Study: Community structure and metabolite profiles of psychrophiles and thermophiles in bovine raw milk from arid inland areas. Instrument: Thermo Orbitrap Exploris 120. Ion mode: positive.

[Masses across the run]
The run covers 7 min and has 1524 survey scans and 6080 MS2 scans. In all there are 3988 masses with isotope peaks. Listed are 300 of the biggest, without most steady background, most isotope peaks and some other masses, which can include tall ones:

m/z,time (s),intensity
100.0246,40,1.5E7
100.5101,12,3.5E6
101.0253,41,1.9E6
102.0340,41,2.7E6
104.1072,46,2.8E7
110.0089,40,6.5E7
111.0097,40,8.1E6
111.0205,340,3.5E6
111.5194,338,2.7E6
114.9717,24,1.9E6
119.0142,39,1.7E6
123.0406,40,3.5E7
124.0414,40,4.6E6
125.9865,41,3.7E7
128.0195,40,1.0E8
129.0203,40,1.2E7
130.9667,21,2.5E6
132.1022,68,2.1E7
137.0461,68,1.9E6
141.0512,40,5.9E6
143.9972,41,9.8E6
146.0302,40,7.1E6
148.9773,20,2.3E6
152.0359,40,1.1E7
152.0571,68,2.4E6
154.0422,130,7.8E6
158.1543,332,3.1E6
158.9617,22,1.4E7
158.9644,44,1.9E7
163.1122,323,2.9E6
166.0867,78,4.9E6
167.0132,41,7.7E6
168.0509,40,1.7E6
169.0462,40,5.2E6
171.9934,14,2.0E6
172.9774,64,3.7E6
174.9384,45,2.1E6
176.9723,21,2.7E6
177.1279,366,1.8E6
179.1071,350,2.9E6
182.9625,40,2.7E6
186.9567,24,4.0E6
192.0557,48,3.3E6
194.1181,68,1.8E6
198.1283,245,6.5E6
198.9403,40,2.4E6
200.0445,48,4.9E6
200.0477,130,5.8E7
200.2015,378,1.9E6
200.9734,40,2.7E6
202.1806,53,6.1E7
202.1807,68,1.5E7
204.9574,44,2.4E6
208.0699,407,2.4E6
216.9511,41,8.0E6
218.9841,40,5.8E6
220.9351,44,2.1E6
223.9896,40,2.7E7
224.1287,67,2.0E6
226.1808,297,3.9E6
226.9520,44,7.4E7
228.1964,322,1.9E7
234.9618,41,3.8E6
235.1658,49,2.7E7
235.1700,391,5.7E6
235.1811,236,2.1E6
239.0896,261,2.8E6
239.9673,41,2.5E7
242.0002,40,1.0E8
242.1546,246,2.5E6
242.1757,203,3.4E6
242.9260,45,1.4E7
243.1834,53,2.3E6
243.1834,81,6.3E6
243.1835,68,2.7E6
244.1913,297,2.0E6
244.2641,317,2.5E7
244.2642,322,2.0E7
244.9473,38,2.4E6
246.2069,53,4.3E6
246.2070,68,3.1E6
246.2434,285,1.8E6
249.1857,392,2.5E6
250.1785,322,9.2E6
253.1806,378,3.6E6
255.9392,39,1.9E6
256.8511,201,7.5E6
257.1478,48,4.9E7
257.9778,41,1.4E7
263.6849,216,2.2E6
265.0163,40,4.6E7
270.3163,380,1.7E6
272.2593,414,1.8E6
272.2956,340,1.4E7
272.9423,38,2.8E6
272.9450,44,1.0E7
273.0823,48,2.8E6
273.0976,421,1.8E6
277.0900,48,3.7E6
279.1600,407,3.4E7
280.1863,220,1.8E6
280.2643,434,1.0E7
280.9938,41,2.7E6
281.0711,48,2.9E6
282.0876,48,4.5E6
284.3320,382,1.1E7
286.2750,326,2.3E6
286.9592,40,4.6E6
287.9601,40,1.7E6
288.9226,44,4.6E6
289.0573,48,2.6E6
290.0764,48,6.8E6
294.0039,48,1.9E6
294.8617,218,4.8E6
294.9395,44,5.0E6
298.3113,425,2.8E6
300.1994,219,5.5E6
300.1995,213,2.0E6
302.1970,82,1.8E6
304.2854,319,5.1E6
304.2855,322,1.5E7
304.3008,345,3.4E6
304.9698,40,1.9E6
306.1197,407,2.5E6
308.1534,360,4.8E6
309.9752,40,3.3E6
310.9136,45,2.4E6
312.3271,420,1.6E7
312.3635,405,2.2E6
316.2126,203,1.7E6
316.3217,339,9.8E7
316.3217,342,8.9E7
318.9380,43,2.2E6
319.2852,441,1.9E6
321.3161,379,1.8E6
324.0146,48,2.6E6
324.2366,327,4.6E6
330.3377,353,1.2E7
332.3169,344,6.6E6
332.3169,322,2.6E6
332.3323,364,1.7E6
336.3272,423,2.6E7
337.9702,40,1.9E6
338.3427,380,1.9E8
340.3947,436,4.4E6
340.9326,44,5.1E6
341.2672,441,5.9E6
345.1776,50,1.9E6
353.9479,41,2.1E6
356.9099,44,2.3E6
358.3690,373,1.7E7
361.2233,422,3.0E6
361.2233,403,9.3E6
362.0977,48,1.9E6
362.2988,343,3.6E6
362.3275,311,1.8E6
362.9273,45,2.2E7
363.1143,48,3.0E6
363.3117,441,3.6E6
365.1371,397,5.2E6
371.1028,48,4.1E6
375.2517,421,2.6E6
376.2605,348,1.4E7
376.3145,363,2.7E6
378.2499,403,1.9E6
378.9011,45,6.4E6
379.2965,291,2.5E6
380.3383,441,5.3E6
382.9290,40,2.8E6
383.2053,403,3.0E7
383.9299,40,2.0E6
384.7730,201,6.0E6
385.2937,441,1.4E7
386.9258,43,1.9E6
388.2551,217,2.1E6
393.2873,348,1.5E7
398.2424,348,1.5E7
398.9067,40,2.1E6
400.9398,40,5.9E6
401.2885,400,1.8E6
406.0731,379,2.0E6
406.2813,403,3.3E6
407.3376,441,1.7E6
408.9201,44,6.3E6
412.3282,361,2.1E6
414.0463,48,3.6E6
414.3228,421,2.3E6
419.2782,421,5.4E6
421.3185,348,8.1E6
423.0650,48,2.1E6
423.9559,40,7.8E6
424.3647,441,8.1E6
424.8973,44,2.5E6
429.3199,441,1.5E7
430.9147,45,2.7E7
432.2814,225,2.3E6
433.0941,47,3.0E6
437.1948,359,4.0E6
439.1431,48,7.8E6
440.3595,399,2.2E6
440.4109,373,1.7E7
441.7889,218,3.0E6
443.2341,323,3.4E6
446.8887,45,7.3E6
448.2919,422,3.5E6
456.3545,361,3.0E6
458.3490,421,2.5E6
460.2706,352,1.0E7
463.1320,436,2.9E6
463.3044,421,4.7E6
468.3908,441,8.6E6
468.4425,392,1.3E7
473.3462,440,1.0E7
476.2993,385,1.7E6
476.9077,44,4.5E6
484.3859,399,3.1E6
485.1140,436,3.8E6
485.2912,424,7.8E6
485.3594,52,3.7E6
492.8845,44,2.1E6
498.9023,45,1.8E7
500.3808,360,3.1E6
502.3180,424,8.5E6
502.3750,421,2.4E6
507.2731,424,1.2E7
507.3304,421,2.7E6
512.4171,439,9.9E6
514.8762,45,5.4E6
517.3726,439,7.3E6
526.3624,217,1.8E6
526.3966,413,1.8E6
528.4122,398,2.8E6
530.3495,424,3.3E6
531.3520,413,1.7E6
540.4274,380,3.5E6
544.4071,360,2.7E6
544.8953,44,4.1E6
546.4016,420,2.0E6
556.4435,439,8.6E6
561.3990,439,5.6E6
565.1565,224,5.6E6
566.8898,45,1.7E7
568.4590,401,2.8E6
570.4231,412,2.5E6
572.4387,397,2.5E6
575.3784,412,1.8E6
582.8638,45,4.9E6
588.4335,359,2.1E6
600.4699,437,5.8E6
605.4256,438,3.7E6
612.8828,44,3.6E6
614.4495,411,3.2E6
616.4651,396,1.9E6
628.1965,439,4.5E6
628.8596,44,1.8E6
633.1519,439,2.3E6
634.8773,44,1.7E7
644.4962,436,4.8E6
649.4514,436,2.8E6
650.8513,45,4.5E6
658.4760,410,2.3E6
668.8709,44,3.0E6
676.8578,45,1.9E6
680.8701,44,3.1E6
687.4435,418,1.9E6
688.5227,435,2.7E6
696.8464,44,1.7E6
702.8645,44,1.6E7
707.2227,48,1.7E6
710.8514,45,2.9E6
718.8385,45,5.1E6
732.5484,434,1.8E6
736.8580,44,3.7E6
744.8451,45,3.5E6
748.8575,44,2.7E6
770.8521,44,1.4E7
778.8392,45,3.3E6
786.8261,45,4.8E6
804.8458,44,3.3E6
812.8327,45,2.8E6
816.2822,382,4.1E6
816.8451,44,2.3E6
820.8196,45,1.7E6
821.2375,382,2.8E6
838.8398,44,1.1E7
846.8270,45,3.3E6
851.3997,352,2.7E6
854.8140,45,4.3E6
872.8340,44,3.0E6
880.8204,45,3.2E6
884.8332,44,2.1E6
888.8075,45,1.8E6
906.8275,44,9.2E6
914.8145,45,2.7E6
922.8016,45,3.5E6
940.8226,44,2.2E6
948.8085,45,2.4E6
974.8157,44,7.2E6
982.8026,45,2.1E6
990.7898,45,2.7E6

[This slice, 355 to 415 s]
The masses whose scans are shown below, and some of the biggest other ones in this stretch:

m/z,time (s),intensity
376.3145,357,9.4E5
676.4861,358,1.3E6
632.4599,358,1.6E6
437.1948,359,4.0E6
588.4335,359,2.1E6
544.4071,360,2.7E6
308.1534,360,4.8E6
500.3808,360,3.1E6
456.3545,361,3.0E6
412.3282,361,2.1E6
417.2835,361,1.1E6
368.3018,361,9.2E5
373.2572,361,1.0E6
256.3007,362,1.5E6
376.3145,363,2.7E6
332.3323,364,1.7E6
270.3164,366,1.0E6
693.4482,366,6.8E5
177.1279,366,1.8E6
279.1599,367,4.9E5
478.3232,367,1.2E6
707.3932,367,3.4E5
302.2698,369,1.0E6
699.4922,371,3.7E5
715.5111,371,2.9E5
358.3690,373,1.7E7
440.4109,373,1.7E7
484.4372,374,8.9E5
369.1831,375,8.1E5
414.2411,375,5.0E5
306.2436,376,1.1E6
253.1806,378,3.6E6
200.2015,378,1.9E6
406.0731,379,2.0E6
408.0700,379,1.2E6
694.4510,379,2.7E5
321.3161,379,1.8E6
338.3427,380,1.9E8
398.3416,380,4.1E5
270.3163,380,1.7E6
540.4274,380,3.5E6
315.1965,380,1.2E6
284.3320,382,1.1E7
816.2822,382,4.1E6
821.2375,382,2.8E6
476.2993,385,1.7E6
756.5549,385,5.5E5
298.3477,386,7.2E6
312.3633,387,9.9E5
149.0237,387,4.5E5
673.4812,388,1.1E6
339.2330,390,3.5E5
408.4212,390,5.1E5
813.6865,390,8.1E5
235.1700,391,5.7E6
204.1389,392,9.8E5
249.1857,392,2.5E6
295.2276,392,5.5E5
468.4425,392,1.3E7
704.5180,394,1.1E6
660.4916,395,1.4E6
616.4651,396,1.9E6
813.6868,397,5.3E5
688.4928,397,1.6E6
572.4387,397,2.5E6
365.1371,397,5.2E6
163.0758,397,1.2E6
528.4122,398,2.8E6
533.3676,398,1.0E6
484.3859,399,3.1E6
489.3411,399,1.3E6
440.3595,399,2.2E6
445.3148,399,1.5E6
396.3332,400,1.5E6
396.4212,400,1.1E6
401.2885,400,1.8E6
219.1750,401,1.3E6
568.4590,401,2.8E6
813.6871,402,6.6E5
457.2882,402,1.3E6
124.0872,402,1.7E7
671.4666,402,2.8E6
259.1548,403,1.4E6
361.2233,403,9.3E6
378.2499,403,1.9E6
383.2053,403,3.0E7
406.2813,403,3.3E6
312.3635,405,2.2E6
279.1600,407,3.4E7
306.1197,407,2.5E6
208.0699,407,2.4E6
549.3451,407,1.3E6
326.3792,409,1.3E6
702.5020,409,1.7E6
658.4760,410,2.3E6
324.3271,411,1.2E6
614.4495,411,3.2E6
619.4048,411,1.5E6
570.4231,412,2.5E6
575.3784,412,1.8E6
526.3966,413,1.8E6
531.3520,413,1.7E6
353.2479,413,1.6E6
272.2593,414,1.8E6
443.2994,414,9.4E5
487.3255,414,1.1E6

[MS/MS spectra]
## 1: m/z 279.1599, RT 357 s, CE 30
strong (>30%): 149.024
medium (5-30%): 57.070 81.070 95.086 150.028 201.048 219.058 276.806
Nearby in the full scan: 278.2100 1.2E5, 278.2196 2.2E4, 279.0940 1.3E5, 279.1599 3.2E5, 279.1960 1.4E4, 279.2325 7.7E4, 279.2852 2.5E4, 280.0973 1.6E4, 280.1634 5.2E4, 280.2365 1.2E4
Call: Likely Dibutyl phthalate, CCCCOC(=O)c1ccccc1C(=O)OCCCC or a close isomer (C16H22O4, [M+H]+).
Peaks: 57.070 C4H9+; 81.070 C6H9+; 95.086 C7H11+; 149.024 C8H5O3+

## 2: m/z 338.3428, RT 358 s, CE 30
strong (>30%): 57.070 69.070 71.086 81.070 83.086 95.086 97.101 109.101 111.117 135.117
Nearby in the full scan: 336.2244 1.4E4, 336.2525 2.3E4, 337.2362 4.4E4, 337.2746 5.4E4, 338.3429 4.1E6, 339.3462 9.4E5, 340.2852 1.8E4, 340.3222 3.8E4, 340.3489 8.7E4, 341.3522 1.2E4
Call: Ion C22H44NO+, likely [M+H]+ of C22H43NO; structure open.
Peaks: 57.070 C4H9+; 69.070 C5H9+; 71.086 C5H11+; 81.070 C6H9+; 83.086 C6H11+; 95.086 C7H11+; 97.101 C7H13+; 109.101 C8H13+; 111.117 C8H15+; 135.117 C10H15+

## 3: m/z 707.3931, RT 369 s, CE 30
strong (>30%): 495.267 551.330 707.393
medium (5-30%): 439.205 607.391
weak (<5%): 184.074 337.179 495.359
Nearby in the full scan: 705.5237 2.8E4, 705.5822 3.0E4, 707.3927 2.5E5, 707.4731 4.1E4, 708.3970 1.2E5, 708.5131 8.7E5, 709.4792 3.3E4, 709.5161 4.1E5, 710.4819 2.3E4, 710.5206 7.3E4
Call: No annotation.

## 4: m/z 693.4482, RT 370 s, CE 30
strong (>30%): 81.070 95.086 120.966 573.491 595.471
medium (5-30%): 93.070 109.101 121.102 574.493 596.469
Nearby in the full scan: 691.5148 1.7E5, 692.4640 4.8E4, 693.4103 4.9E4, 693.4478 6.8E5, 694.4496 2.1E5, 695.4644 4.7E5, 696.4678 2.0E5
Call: Composition C37H67NaO8P+; not identified further. Class: Glycerophospholipids.
Peaks: 81.070 C6H9+; 93.070 C7H9+; 95.086 C7H11+; 109.101 C8H13+; 121.102 C9H13+; 595.471 C37H64NaO4+ loss of H3PO4

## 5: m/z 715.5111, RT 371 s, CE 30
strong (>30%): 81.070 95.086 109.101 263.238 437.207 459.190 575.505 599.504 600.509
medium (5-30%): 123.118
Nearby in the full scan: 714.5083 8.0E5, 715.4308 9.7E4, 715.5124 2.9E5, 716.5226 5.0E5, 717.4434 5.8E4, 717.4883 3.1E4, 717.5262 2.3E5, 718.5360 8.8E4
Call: Best ion formula, uncertain: C39H73NO8P+. What was isolated is the M+1 isotope of that ion.

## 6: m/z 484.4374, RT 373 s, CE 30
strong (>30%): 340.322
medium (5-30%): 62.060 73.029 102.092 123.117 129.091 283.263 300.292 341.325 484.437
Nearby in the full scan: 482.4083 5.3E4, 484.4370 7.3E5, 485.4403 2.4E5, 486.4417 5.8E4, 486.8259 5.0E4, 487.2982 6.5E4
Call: Best ion formula, uncertain: C29H58NO4+.
Peaks: 62.060 C2H8NO+; 73.029 C3H5O2+; 102.092 C5H12NO+; 123.117 C9H15+; 129.091 C7H13O2+; 283.263 C18H35O2+; 340.322 C21H42NO2+; 484.437 C29H58NO4+ (precursor)

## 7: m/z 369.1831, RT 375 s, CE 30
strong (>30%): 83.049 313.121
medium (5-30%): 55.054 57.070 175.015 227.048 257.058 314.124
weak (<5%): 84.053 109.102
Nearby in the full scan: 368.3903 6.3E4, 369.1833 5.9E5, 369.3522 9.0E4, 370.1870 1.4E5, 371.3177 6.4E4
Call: Best ion formula, uncertain: C19H30O5P+.
Peaks: 55.054 C4H7+; 57.070 C4H9+; 83.049 C5H7O+; 175.015 C6H8O4P+; 227.048 C10H12O4P+; 257.058 C11H14O5P+; 313.121 C15H22O5P+ loss of C4H8
Ranked candidates for C19H29O5P [M+H]+: CC(C)(C)c1ccc(OP2(=O)OCC3(COC3)CO2)c(C(C)(C)C)c1 (in silico), p=0.14; something else, p=0.86

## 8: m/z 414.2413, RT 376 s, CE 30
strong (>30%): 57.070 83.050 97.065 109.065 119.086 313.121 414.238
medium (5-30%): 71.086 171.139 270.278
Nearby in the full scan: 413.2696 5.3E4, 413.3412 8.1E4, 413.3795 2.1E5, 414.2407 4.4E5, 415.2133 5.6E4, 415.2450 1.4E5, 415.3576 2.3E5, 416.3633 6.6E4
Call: Low-mass fragments fit 171.139 C10H19O2+, 119.086 C9H11+, 109.065 C7H9O+, 97.065 C6H9O+, 83.050 C5H7O+, 71.086 C5H11+, 57.070 C4H9+. Formula candidates: C21H37NO5P+ 0.26.

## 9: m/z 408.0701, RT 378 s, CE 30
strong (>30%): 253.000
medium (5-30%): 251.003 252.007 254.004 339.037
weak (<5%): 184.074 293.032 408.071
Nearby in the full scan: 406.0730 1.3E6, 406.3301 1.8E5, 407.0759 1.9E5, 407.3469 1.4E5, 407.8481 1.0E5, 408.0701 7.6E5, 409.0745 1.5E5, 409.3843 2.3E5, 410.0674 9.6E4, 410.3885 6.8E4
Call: Composition C19H18Cl2N3O3+; not identified further. What was isolated is the M+2 isotope of that ion.

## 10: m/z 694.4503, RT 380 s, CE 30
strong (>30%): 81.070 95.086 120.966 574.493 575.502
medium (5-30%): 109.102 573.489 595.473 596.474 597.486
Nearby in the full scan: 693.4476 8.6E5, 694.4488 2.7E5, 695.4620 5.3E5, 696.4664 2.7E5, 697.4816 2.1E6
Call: Composition C37H67NaO8P+; not identified further. What was isolated is the M+1 isotope of that ion.

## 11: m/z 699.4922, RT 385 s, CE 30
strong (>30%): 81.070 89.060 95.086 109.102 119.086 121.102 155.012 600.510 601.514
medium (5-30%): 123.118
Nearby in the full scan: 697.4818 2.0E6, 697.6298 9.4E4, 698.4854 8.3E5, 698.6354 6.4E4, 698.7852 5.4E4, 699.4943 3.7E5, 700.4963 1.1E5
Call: Precursor loses H3PO4 to 601.514. Low-mass fragments fit 123.118 C9H15+, 121.102 C9H13+, 109.102 C8H13+, 95.086 C7H11+, 89.060 C4H9O2+, 81.070 C6H9+.

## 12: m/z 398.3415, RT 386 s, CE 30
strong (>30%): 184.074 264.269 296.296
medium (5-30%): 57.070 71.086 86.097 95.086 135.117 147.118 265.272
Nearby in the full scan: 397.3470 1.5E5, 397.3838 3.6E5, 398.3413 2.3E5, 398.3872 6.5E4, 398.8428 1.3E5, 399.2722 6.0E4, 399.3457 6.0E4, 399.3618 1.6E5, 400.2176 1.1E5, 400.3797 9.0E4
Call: Low-mass fragments fit 147.118 C11H15+, 135.117 C10H15+, 95.086 C7H11+, 86.097 C5H12N+, 71.086 C5H11+, 57.070 C4H9+.

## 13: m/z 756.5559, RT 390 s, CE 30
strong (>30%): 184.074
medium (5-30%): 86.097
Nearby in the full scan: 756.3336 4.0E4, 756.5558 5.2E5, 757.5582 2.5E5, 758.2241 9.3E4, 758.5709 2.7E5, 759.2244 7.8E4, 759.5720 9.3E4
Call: Ion C42H79NO8P+, likely [M+H]+ of C42H78NO8P; structure open. Class: Glycerophospholipids.
Peaks: 86.097 C5H12N+; 184.074 C5H15NO4P+

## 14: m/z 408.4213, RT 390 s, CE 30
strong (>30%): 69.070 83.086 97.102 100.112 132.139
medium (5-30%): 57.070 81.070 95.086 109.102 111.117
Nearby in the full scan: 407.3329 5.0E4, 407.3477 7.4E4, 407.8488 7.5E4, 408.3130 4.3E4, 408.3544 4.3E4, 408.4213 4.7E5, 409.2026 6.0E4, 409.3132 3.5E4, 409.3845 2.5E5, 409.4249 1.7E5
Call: Best ion formula, uncertain: C27H54NO+.
Peaks: 57.070 C4H9+; 69.070 C5H9+; 81.070 C6H9+; 83.086 C6H11+; 95.086 C7H11+; 97.102 C7H13+; 100.112 C6H14N+; 109.102 C8H13+; 111.117 C8H15+; 132.139 C7H18NO+

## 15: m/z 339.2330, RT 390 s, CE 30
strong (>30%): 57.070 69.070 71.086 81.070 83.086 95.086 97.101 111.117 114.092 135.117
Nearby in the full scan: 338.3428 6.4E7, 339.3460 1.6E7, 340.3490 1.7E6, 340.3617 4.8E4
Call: Low-mass fragments fit 135.117 C10H15+, 114.092 C6H12NO+, 111.117 C8H15+, 97.101 C7H13+, 95.086 C7H11+, 83.086 C6H11+, 81.070 C6H9+, 71.086 C5H11+, 69.070 C5H9+, 57.070 C4H9+. The spectrum may be mixed.

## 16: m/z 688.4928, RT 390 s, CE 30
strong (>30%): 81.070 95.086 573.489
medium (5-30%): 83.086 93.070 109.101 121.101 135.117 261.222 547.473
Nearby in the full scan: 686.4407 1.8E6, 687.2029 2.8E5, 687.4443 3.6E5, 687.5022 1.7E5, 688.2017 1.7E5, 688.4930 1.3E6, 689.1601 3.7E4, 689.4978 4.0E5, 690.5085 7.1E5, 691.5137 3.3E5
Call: Composition C37H71NO8P+; not identified further. Class: Glycerophospholipids.
Peaks: 81.070 C6H9+; 83.086 C6H11+; 93.070 C7H9+; 95.086 C7H11+; 109.101 C8H13+; 121.101 C9H13+; 135.117 C10H15+; 261.222 C18H29O+; 547.473 C35H63O4+

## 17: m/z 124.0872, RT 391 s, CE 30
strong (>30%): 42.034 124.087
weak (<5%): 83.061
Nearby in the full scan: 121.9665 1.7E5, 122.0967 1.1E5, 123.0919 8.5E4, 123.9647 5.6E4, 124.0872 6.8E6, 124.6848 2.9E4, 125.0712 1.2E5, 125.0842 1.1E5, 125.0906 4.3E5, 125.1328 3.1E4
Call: Ion C6H10N3+, likely [M+H]+ of C6H9N3; structure open.
Peaks: 42.034 C2H4N+ loss of C4H6N2; 83.061 C4H7N2+ loss of C2H3N; 124.087 C6H10N3+ (precursor)
Ranked candidates for C6H9N3 [M+H]+: 2,4,6-trimethyl-1,3,5-triazine, Cc1nc(C)nc(C)n1, p=0.43; 3,3'-Iminobispropanenitrile, N#CCCNCCC#N, p=0.10; 2,5-dimethylpyrimidin-4-amine, Cc1ncc(C)c(N)n1, p=0.03; something else, p=0.44

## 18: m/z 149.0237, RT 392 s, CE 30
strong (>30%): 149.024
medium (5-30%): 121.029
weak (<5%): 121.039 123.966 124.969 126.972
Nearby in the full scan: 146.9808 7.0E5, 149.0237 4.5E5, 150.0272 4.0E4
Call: Composition C8H5O3+; not identified further. Possibly formed in the source.
Peaks: 121.029 C7H5O2+ loss of CO; 149.024 C8H5O3+ (precursor)

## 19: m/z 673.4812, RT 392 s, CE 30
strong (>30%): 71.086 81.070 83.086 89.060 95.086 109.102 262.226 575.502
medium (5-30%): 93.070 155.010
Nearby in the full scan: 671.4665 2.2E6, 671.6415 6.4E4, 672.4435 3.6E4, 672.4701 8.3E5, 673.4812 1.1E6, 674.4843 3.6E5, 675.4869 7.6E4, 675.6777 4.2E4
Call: Ion C37H70O8P+, likely [M+H]+ of C37H69O8P; structure open. Class: Glycerophospholipids.
Peaks: 71.086 C5H11+; 81.070 C6H9+; 83.086 C6H11+; 93.070 C7H9+; 95.086 C7H11+; 109.102 C8H13+; 155.010 C3H8O5P+

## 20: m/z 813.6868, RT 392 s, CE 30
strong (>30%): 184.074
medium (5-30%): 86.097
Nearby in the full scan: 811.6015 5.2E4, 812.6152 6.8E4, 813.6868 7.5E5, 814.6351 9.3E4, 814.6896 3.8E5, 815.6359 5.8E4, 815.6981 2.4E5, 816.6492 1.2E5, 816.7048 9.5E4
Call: Lipid: SM 42:2;O2 (C47H93N2O6P, [M+H]+).
Peaks: 86.097 C5H12N+; 184.074 C5H15NO4P+

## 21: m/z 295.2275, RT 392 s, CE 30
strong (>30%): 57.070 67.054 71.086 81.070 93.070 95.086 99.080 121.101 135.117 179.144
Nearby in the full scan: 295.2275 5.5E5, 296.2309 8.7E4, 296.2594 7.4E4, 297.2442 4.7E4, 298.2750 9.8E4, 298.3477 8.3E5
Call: Composition C18H31O3+; not identified further. This scan alone may not settle the call.
Peaks: 57.070 C4H9+; 67.054 C5H7+; 71.086 C5H11+; 81.070 C6H9+; 93.070 C7H9+; 95.086 C7H11+; 99.080 C6H11O+; 121.101 C9H13+; 135.117 C10H15+; 179.144 C12H19O+

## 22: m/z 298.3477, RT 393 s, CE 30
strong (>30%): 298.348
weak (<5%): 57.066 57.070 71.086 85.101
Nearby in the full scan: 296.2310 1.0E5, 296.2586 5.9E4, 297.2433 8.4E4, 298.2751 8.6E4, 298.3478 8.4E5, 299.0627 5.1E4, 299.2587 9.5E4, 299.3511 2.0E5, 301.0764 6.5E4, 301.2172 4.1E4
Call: Composition C20H44N+; not identified further.
Peaks: 57.070 C4H9+; 71.086 C5H11+; 85.101 C6H13+; 298.348 C20H44N+ (precursor)

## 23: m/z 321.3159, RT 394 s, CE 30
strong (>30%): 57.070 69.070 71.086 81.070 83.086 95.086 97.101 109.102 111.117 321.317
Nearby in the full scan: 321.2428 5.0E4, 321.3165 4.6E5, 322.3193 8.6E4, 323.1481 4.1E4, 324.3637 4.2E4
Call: This mass peaks at the same time as that of scan 2, and the two masses fit one molecule, C22H43NO, as [M+H]+ there and [M+H-NH3]+ here. So this ion is probably C22H41O+.
Peaks: 57.070 C4H9+; 69.070 C5H9+; 71.086 C5H11+; 81.070 C6H9+; 83.086 C6H11+; 95.086 C7H11+; 97.101 C7H13+; 109.102 C8H13+; 111.117 C8H15+; 321.317 C22H41O+ (precursor)

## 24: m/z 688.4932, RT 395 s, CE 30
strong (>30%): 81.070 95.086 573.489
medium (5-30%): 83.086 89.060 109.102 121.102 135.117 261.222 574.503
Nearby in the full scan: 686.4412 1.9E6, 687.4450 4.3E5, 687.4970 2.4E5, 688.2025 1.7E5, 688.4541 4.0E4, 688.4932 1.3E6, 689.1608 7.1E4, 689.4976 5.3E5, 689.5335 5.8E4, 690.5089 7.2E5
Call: Composition C37H71NO8P+; not identified further.
Peaks: 81.070 C6H9+; 83.086 C6H11+; 95.086 C7H11+; 109.102 C8H13+; 121.102 C9H13+; 135.117 C10H15+; 261.222 C18H29O+

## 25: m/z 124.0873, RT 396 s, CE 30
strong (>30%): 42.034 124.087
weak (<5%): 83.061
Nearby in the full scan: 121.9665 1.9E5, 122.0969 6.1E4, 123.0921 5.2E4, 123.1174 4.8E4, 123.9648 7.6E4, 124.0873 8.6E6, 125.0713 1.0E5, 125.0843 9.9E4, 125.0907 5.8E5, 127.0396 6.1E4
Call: Ion C6H10N3+, likely [M+H]+ of C6H9N3; structure open.
Peaks: 42.034 C2H4N+ loss of C4H6N2; 83.061 C4H7N2+ loss of C2H3N; 124.087 C6H10N3+ (precursor)
Ranked candidates for C6H9N3 [M+H]+: 2,4,6-trimethyl-1,3,5-triazine, Cc1nc(C)nc(C)n1, p=0.43; 3,3'-Iminobispropanenitrile, N#CCCNCCC#N, p=0.10; 2,5-dimethylpyrimidin-4-amine, Cc1ncc(C)c(N)n1, p=0.03; something else, p=0.44

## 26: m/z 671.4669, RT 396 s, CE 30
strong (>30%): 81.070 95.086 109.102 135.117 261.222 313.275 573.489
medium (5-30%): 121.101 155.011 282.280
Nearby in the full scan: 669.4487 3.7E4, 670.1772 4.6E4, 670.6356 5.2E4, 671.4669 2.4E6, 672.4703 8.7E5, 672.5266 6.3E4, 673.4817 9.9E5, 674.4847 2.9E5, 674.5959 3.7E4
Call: Ion C37H68O8P+, likely [M+H]+ of C37H67O8P; structure open. Class: Glycerophospholipids.
Peaks: 81.070 C6H9+; 95.086 C7H11+; 109.102 C8H13+; 121.101 C9H13+; 135.117 C10H15+; 155.011 C3H8O5P+; 261.222 C18H29O+; 313.275 C19H37O3+; 573.489 C37H65O4+ loss of H3PO4

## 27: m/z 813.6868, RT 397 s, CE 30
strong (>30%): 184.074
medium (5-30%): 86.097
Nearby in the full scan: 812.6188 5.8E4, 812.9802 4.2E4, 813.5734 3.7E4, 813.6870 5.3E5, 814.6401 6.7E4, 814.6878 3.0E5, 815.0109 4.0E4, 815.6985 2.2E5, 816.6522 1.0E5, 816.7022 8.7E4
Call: Fragments are those of a sphingomyelin. Mass fits SM 42:2;O2, C47H93N2O6P, as [M+H]+. Sum composition; the individual chains are not resolved.
Peaks: 86.097 C5H12N+; 184.074 C5H15NO4P+

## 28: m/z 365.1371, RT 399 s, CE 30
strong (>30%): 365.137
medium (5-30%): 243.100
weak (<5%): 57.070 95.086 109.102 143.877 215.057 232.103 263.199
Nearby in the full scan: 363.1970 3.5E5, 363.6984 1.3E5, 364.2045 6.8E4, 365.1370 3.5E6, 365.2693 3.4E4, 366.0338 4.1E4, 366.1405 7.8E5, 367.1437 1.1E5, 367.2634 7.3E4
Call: Ion C20H22NaO5+, likely [M+Na]+ of C20H22O5; structure open.
Peaks: 57.070 C4H9+; 95.086 C7H11+; 109.102 C8H13+; 243.100 C13H16NaO3+; 365.137 C20H22NaO5+ (precursor)

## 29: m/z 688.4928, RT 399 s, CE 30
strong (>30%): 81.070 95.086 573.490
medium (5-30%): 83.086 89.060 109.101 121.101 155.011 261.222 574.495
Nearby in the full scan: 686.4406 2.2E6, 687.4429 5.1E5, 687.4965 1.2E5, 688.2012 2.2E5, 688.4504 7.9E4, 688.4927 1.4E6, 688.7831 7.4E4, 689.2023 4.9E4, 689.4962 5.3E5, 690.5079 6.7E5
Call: Composition C37H71NO8P+; not identified further.
Peaks: 81.070 C6H9+; 83.086 C6H11+; 95.086 C7H11+; 109.101 C8H13+; 121.101 C9H13+; 155.011 C3H8O5P+; 261.222 C18H29O+

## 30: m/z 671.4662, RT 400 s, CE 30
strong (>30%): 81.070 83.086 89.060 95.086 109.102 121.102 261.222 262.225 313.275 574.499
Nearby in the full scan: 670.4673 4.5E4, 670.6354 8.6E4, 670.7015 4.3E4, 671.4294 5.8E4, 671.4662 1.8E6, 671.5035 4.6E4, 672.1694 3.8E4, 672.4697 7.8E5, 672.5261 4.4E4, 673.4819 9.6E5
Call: Ion C37H68O8P+, likely [M+H]+ of C37H67O8P; structure open. Class: Glycerophospholipids.
Peaks: 81.070 C6H9+; 83.086 C6H11+; 95.086 C7H11+; 109.102 C8H13+; 121.102 C9H13+; 261.222 C18H29O+; 313.275 C19H37O3+

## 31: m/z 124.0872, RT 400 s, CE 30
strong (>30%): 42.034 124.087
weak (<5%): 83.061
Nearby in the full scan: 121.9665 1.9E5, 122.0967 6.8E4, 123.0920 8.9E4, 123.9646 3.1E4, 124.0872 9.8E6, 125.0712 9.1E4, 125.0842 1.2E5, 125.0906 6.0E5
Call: Ion C6H10N3+, likely [M+H]+ of C6H9N3; structure open.
Peaks: 42.034 C2H4N+ loss of C4H6N2; 83.061 C4H7N2+ loss of C2H3N; 124.087 C6H10N3+ (precursor)
Ranked candidates for C6H9N3 [M+H]+: 2,4,6-trimethyl-1,3,5-triazine, Cc1nc(C)nc(C)n1, p=0.43; 3,3'-Iminobispropanenitrile, N#CCCNCCC#N, p=0.10; 2,5-dimethylpyrimidin-4-amine, Cc1ncc(C)c(N)n1, p=0.03; something else, p=0.44

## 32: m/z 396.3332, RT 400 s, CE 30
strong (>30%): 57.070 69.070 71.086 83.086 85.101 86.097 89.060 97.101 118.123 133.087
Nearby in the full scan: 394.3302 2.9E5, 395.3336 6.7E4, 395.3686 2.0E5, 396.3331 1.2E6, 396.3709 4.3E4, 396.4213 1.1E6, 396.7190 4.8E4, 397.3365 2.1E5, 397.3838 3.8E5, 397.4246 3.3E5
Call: Composition C20H46NO6+; not identified further. This scan alone may not settle the call.
Peaks: 57.070 C4H9+; 69.070 C5H9+; 71.086 C5H11+; 83.086 C6H11+; 85.101 C6H13+; 89.060 C4H9O2+; 97.101 C7H13+; 133.087 C6H13O3+

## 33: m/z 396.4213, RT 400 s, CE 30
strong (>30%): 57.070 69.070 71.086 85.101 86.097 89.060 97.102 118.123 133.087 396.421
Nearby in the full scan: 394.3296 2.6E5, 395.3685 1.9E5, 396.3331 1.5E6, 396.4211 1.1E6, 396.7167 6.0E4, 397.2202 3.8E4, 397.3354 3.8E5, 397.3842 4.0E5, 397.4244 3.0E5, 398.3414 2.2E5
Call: Composition C26H54NO+; not identified further. The spectrum may be mixed.
Peaks: 57.070 C4H9+; 69.070 C5H9+; 71.086 C5H11+; 85.101 C6H13+; 86.097 C5H12N+; 97.102 C7H13+; 118.123 C6H16NO+; 396.421 C26H54NO+ (precursor)

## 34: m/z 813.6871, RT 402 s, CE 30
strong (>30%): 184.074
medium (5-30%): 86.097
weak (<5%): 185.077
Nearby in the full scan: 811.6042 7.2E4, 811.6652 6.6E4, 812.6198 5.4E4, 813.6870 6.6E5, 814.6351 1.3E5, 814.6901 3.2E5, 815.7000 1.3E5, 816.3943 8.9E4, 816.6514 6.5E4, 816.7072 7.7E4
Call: SM 42:2;O2, C47H93N2O6P, [M+H]+; sphingomyelin by its class-specific fragments.
Peaks: 86.097 C5H12N+; 184.074 C5H15NO4P+

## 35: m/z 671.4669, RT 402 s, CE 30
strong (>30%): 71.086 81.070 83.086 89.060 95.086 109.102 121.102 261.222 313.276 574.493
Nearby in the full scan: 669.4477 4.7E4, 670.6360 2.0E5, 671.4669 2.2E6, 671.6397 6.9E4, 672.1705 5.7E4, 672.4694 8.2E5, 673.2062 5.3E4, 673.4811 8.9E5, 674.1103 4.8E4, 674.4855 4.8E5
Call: Ion C37H68O8P+, likely [M+H]+ of C37H67O8P; structure open.
Peaks: 71.086 C5H11+; 81.070 C6H9+; 83.086 C6H11+; 95.086 C7H11+; 109.102 C8H13+; 121.102 C9H13+; 261.222 C18H29O+

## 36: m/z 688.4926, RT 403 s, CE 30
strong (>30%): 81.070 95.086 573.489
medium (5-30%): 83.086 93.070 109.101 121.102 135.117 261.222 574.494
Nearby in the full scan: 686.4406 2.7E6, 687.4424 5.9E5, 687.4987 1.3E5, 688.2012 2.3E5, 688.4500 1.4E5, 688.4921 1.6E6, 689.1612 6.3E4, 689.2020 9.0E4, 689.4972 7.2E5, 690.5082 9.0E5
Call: Composition C37H71NO8P+; not identified further.
Peaks: 81.070 C6H9+; 83.086 C6H11+; 93.070 C7H9+; 95.086 C7H11+; 109.101 C8H13+; 121.102 C9H13+; 135.117 C10H15+; 261.222 C18H29O+

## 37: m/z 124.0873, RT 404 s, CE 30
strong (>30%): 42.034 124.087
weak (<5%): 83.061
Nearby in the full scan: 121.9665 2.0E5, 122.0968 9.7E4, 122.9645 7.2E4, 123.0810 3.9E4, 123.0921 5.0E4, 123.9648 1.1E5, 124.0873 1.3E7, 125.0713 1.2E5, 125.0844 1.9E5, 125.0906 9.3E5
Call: Ion C6H10N3+, likely [M+H]+ of C6H9N3; structure open.
Peaks: 42.034 C2H4N+ loss of C4H6N2; 83.061 C4H7N2+ loss of C2H3N; 124.087 C6H10N3+ (precursor)
Ranked candidates for C6H9N3 [M+H]+: 2,4,6-trimethyl-1,3,5-triazine, Cc1nc(C)nc(C)n1, p=0.43; 3,3'-Iminobispropanenitrile, N#CCCNCCC#N, p=0.10; 2,5-dimethylpyrimidin-4-amine, Cc1ncc(C)c(N)n1, p=0.03; something else, p=0.44

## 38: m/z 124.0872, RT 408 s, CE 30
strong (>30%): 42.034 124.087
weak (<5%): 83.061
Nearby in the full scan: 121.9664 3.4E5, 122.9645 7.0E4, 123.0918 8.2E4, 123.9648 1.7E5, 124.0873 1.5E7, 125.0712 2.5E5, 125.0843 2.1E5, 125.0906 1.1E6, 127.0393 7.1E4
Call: Ion C6H10N3+, likely [M+H]+ of C6H9N3; structure open.
Peaks: 42.034 C2H4N+ loss of C4H6N2; 83.061 C4H7N2+ loss of C2H3N; 124.087 C6H10N3+ (precursor)
Ranked candidates for C6H9N3 [M+H]+: 2,4,6-trimethyl-1,3,5-triazine, Cc1nc(C)nc(C)n1, p=0.43; 3,3'-Iminobispropanenitrile, N#CCCNCCC#N, p=0.10; 2,5-dimethylpyrimidin-4-amine, Cc1ncc(C)c(N)n1, p=0.03; something else, p=0.44

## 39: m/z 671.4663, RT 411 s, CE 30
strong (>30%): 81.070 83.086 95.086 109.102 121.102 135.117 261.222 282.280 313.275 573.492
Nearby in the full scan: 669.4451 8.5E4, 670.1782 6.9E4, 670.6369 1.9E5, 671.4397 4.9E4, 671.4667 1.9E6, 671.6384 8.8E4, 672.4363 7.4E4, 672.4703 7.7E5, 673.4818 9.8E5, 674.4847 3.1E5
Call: Ion C37H68O8P+, likely [M+H]+ of C37H67O8P; structure open. Class: Glycerophospholipids.
Peaks: 81.070 C6H9+; 83.086 C6H11+; 95.086 C7H11+; 109.102 C8H13+; 121.102 C9H13+; 135.117 C10H15+; 261.222 C18H29O+; 313.275 C19H37O3+

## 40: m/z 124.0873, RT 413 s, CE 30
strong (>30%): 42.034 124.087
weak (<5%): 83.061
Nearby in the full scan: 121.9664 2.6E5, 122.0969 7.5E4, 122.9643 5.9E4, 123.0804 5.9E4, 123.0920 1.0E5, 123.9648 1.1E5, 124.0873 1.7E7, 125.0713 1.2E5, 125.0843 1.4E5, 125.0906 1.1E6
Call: Ion C6H10N3+, likely [M+H]+ of C6H9N3; structure open.
Peaks: 42.034 C2H4N+ loss of C4H6N2; 83.061 C4H7N2+ loss of C2H3N; 124.087 C6H10N3+ (precursor)
Ranked candidates for C6H9N3 [M+H]+: 2,4,6-trimethyl-1,3,5-triazine, Cc1nc(C)nc(C)n1, p=0.43; 3,3'-Iminobispropanenitrile, N#CCCNCCC#N, p=0.10; 2,5-dimethylpyrimidin-4-amine, Cc1ncc(C)c(N)n1, p=0.03; something else, p=0.44

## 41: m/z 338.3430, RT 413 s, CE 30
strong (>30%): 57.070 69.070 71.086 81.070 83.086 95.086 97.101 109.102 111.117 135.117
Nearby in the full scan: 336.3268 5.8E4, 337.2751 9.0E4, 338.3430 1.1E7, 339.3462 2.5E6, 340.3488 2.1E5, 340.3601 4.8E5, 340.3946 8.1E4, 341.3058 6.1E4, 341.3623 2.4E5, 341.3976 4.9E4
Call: C22H43NO, seen as [M+H]+: FA 22:1 amide.
Peaks: 57.070 C4H9+; 69.070 C5H9+; 71.086 C5H11+; 81.070 C6H9+; 83.086 C6H11+; 95.086 C7H11+; 97.101 C7H13+; 109.102 C8H13+; 111.117 C8H15+; 135.117 C10H15+

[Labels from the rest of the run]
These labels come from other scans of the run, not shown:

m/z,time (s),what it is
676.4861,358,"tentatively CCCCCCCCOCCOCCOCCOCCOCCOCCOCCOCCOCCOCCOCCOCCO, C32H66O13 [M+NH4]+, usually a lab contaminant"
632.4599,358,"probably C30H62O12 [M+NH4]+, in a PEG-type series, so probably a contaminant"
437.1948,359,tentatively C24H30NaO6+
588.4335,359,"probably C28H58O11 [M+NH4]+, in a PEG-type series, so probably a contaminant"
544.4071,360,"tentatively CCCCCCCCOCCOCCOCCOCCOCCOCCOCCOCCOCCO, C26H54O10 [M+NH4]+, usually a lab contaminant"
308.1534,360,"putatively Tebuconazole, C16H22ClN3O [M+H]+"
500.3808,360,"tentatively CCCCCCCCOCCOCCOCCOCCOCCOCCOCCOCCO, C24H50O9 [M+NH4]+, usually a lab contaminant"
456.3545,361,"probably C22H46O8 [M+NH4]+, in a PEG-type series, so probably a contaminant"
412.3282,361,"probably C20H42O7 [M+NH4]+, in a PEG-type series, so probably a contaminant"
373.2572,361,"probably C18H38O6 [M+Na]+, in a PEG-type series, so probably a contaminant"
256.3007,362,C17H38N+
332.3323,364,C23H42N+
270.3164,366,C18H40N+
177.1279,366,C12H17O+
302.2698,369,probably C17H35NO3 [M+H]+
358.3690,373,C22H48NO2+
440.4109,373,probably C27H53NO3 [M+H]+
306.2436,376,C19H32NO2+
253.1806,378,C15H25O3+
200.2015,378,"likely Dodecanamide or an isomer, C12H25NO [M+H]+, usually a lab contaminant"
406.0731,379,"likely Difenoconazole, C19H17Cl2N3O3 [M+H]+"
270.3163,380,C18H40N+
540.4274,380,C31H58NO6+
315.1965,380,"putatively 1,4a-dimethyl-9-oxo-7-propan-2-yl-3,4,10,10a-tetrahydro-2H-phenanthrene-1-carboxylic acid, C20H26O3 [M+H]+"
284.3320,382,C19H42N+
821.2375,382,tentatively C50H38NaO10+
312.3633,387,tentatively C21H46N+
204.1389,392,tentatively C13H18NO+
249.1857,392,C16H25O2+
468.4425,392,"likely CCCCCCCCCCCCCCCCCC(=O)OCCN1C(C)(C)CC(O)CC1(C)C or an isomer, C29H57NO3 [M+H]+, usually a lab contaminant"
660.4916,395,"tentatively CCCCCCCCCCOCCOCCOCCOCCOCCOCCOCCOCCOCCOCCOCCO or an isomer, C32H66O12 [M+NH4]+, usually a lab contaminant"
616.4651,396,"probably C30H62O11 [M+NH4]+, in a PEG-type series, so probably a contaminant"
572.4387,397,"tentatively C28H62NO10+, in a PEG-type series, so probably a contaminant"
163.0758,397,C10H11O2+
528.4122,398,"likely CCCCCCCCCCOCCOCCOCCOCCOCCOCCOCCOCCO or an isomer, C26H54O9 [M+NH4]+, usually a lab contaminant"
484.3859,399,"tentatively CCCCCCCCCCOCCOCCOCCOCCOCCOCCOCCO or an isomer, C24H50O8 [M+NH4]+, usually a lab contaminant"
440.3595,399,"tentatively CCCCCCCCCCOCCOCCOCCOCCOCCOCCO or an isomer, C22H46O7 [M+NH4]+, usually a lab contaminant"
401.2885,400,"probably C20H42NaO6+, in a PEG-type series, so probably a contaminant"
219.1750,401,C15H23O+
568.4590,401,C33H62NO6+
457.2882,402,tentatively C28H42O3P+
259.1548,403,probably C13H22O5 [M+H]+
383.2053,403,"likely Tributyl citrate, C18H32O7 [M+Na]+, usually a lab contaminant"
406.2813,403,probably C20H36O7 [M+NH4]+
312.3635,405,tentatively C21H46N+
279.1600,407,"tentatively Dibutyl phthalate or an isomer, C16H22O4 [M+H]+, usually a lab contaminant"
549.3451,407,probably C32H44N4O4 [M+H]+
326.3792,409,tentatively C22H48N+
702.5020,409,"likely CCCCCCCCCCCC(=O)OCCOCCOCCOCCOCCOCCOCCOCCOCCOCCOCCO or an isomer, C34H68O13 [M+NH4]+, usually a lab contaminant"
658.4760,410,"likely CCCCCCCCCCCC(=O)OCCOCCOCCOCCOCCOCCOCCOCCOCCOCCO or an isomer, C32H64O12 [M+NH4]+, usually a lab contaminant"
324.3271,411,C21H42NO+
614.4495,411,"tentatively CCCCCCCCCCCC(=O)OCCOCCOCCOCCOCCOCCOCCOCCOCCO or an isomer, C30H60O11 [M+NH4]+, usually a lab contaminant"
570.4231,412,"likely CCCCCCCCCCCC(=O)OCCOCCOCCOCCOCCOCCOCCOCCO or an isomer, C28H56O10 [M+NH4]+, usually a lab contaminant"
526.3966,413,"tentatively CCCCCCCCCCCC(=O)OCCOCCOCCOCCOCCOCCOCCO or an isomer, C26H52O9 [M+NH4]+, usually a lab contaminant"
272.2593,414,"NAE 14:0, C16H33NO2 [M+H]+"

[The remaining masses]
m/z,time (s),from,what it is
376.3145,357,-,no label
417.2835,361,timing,"probably [M+Na]+ of the molecule that gives 412.3282 (C20H42O7), in a PEG-type series, so probably a contaminant"
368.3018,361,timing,"probably [M+NH4]+ of the molecule that gives 373.2572 (C18H38O6), in a PEG-type series, so probably a contaminant"
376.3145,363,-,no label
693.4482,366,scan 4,C37H67NaO8P+
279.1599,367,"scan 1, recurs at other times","likely Dibutyl phthalate or an isomer, C16H22O4 [M+H]+, usually a lab contaminant (perhaps background, or a peak's tail)"
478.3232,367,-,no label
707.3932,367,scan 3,no label
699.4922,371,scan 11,no label
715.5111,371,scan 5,perhaps an isotope peak of C39H73NO8P+
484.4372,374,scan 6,tentatively C29H58NO4+
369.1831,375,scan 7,tentatively C19H30O5P+
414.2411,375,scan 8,no label
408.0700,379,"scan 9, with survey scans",probably an isotope peak of 406.0731
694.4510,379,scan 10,perhaps an isotope peak of C37H67NaO8P+
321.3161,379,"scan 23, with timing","probably [M+H-NH3]+ of the molecule that gives 338.3427 (putatively FA 22:1 amide), usually a lab contaminant"
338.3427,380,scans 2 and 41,"putatively FA 22:1 amide, C22H43NO [M+H]+, usually a lab contaminant"
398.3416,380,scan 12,no label
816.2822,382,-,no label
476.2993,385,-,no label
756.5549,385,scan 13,probably C42H78NO8P [M+H]+
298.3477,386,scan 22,C20H44N+
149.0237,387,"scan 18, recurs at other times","C8H5O3+ (perhaps background, or a peak's tail)"
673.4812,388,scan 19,probably C37H69O8P [M+H]+
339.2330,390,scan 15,no label
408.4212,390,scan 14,tentatively C27H54NO+
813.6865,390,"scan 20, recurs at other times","SM 42:2;O2, C47H93N2O6P [M+H]+ (perhaps background, or a peak's tail)"
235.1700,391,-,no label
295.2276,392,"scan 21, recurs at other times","probably C18H31O3+ (perhaps background, or a peak's tail)"
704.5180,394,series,"likely a PEG-type polymer or detergent, one of a series with steps of C2H4O"
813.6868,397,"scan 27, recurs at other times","SM 42:2;O2, C47H93N2O6P [M+H]+ (perhaps background, or a peak's tail)"
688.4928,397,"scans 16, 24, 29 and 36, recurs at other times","C37H71NO8P+ (perhaps background, or a peak's tail)"
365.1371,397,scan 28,probably C20H22O5 [M+Na]+
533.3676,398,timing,"probably [M+Na]+ of the molecule that gives 528.4122 (likely CCCCCCCCCCOCCOCCOCCOCCOCCOCCOCCOCCO or an isomer), usually a lab contaminant"
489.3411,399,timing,"probably [M+Na]+ of the molecule that gives 484.3859 (tentatively CCCCCCCCCCOCCOCCOCCOCCOCCOCCOCCO or an isomer), usually a lab contaminant"
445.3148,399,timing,"probably [M+Na]+ of the molecule that gives 440.3595 (tentatively CCCCCCCCCCOCCOCCOCCOCCOCCOCCO or an isomer), usually a lab contaminant"
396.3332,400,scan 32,"probably C20H46NO6+, in a PEG-type series, so probably a contaminant"
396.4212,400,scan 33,C26H54NO+ (the spectrum may be mixed)
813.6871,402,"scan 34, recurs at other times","SM 42:2;O2, C47H93N2O6P [M+H]+ (perhaps background, or a peak's tail)"
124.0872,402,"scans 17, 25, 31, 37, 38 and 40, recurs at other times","probably C6H9N3 [M+H]+ (perhaps background, or a peak's tail)"
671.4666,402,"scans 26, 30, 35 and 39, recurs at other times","probably C37H67O8P [M+H]+ (perhaps background, or a peak's tail)"
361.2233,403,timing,"probably [M+H]+ of the molecule that gives 383.2053 (likely Tributyl citrate), usually a lab contaminant"
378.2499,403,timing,"probably [M+NH4]+ of the molecule that gives 383.2053 (likely Tributyl citrate), usually a lab contaminant"
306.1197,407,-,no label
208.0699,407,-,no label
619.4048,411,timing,"probably [M+Na]+ of the molecule that gives 614.4495 (tentatively CCCCCCCCCCCC(=O)OCCOCCOCCOCCOCCOCCOCCOCCOCCO or an isomer), usually a lab contaminant"
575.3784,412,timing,"probably [M+Na]+ of the molecule that gives 570.4231 (likely CCCCCCCCCCCC(=O)OCCOCCOCCOCCOCCOCCOCCOCCO or an isomer), usually a lab contaminant"
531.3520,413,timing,"probably [M+Na]+ of the molecule that gives 526.3966 (tentatively CCCCCCCCCCCC(=O)OCCOCCOCCOCCOCCOCCOCCO or an isomer), usually a lab contaminant"
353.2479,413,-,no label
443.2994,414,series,"likely a PEG-type polymer or detergent, one of a series with steps of C2H4O"
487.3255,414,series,"likely a PEG-type polymer or detergent, one of a series with steps of C2H4O"

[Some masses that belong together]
- At 361 s, 2 masses probably come from one molecule, C20H42O7, in a PEG-type series, so probably a contaminant: 412.3282 [M+NH4]+ and 417.2835 [M+Na]+.
- At 361 s, 2 masses probably come from one molecule, C18H38O6, in a PEG-type series, so probably a contaminant: 373.2572 [M+Na]+ and 368.3018 [M+NH4]+.
- At 380 s, 2 masses probably come from one molecule, putatively FA 22:1 amide (C22H43NO), usually a lab contaminant: 338.3427 [M+H]+ and 321.3161 [M+H-NH3]+.
- At 398 s, 2 masses probably come from one molecule, likely CCCCCCCCCCOCCOCCOCCOCCOCCOCCOCCOCCO or an isomer (C26H54O9), usually a lab contaminant: 528.4122 [M+NH4]+ and 533.3676 [M+Na]+.
- At 399 s, 2 masses probably come from one molecule, tentatively CCCCCCCCCCOCCOCCOCCOCCOCCOCCOCCO or an isomer (C24H50O8), usually a lab contaminant: 484.3859 [M+NH4]+ and 489.3411 [M+Na]+.
- At 399 s, 2 masses probably come from one molecule, tentatively CCCCCCCCCCOCCOCCOCCOCCOCCOCCO or an isomer (C22H46O7), usually a lab contaminant: 440.3595 [M+NH4]+ and 445.3148 [M+Na]+.
- At 403 s, 3 masses probably come from one molecule, likely Tributyl citrate (C18H32O7), usually a lab contaminant: 383.2053 [M+Na]+, 361.2233 [M+H]+ and 378.2499 [M+NH4]+.
- At 411 s, 2 masses probably come from one molecule, tentatively CCCCCCCCCCCC(=O)OCCOCCOCCOCCOCCOCCOCCOCCOCCO or an isomer (C30H60O11), usually a lab contaminant: 614.4495 [M+NH4]+ and 619.4048 [M+Na]+.
- At 412 s, 2 masses probably come from one molecule, likely CCCCCCCCCCCC(=O)OCCOCCOCCOCCOCCOCCOCCOCCO or an isomer (C28H56O10), usually a lab contaminant: 570.4231 [M+NH4]+ and 575.3784 [M+Na]+.
- At 413 s, 2 masses probably come from one molecule, tentatively CCCCCCCCCCCC(=O)OCCOCCOCCOCCOCCOCCOCCO or an isomer (C26H52O9), usually a lab contaminant: 526.3966 [M+NH4]+ and 531.3520 [M+Na]+.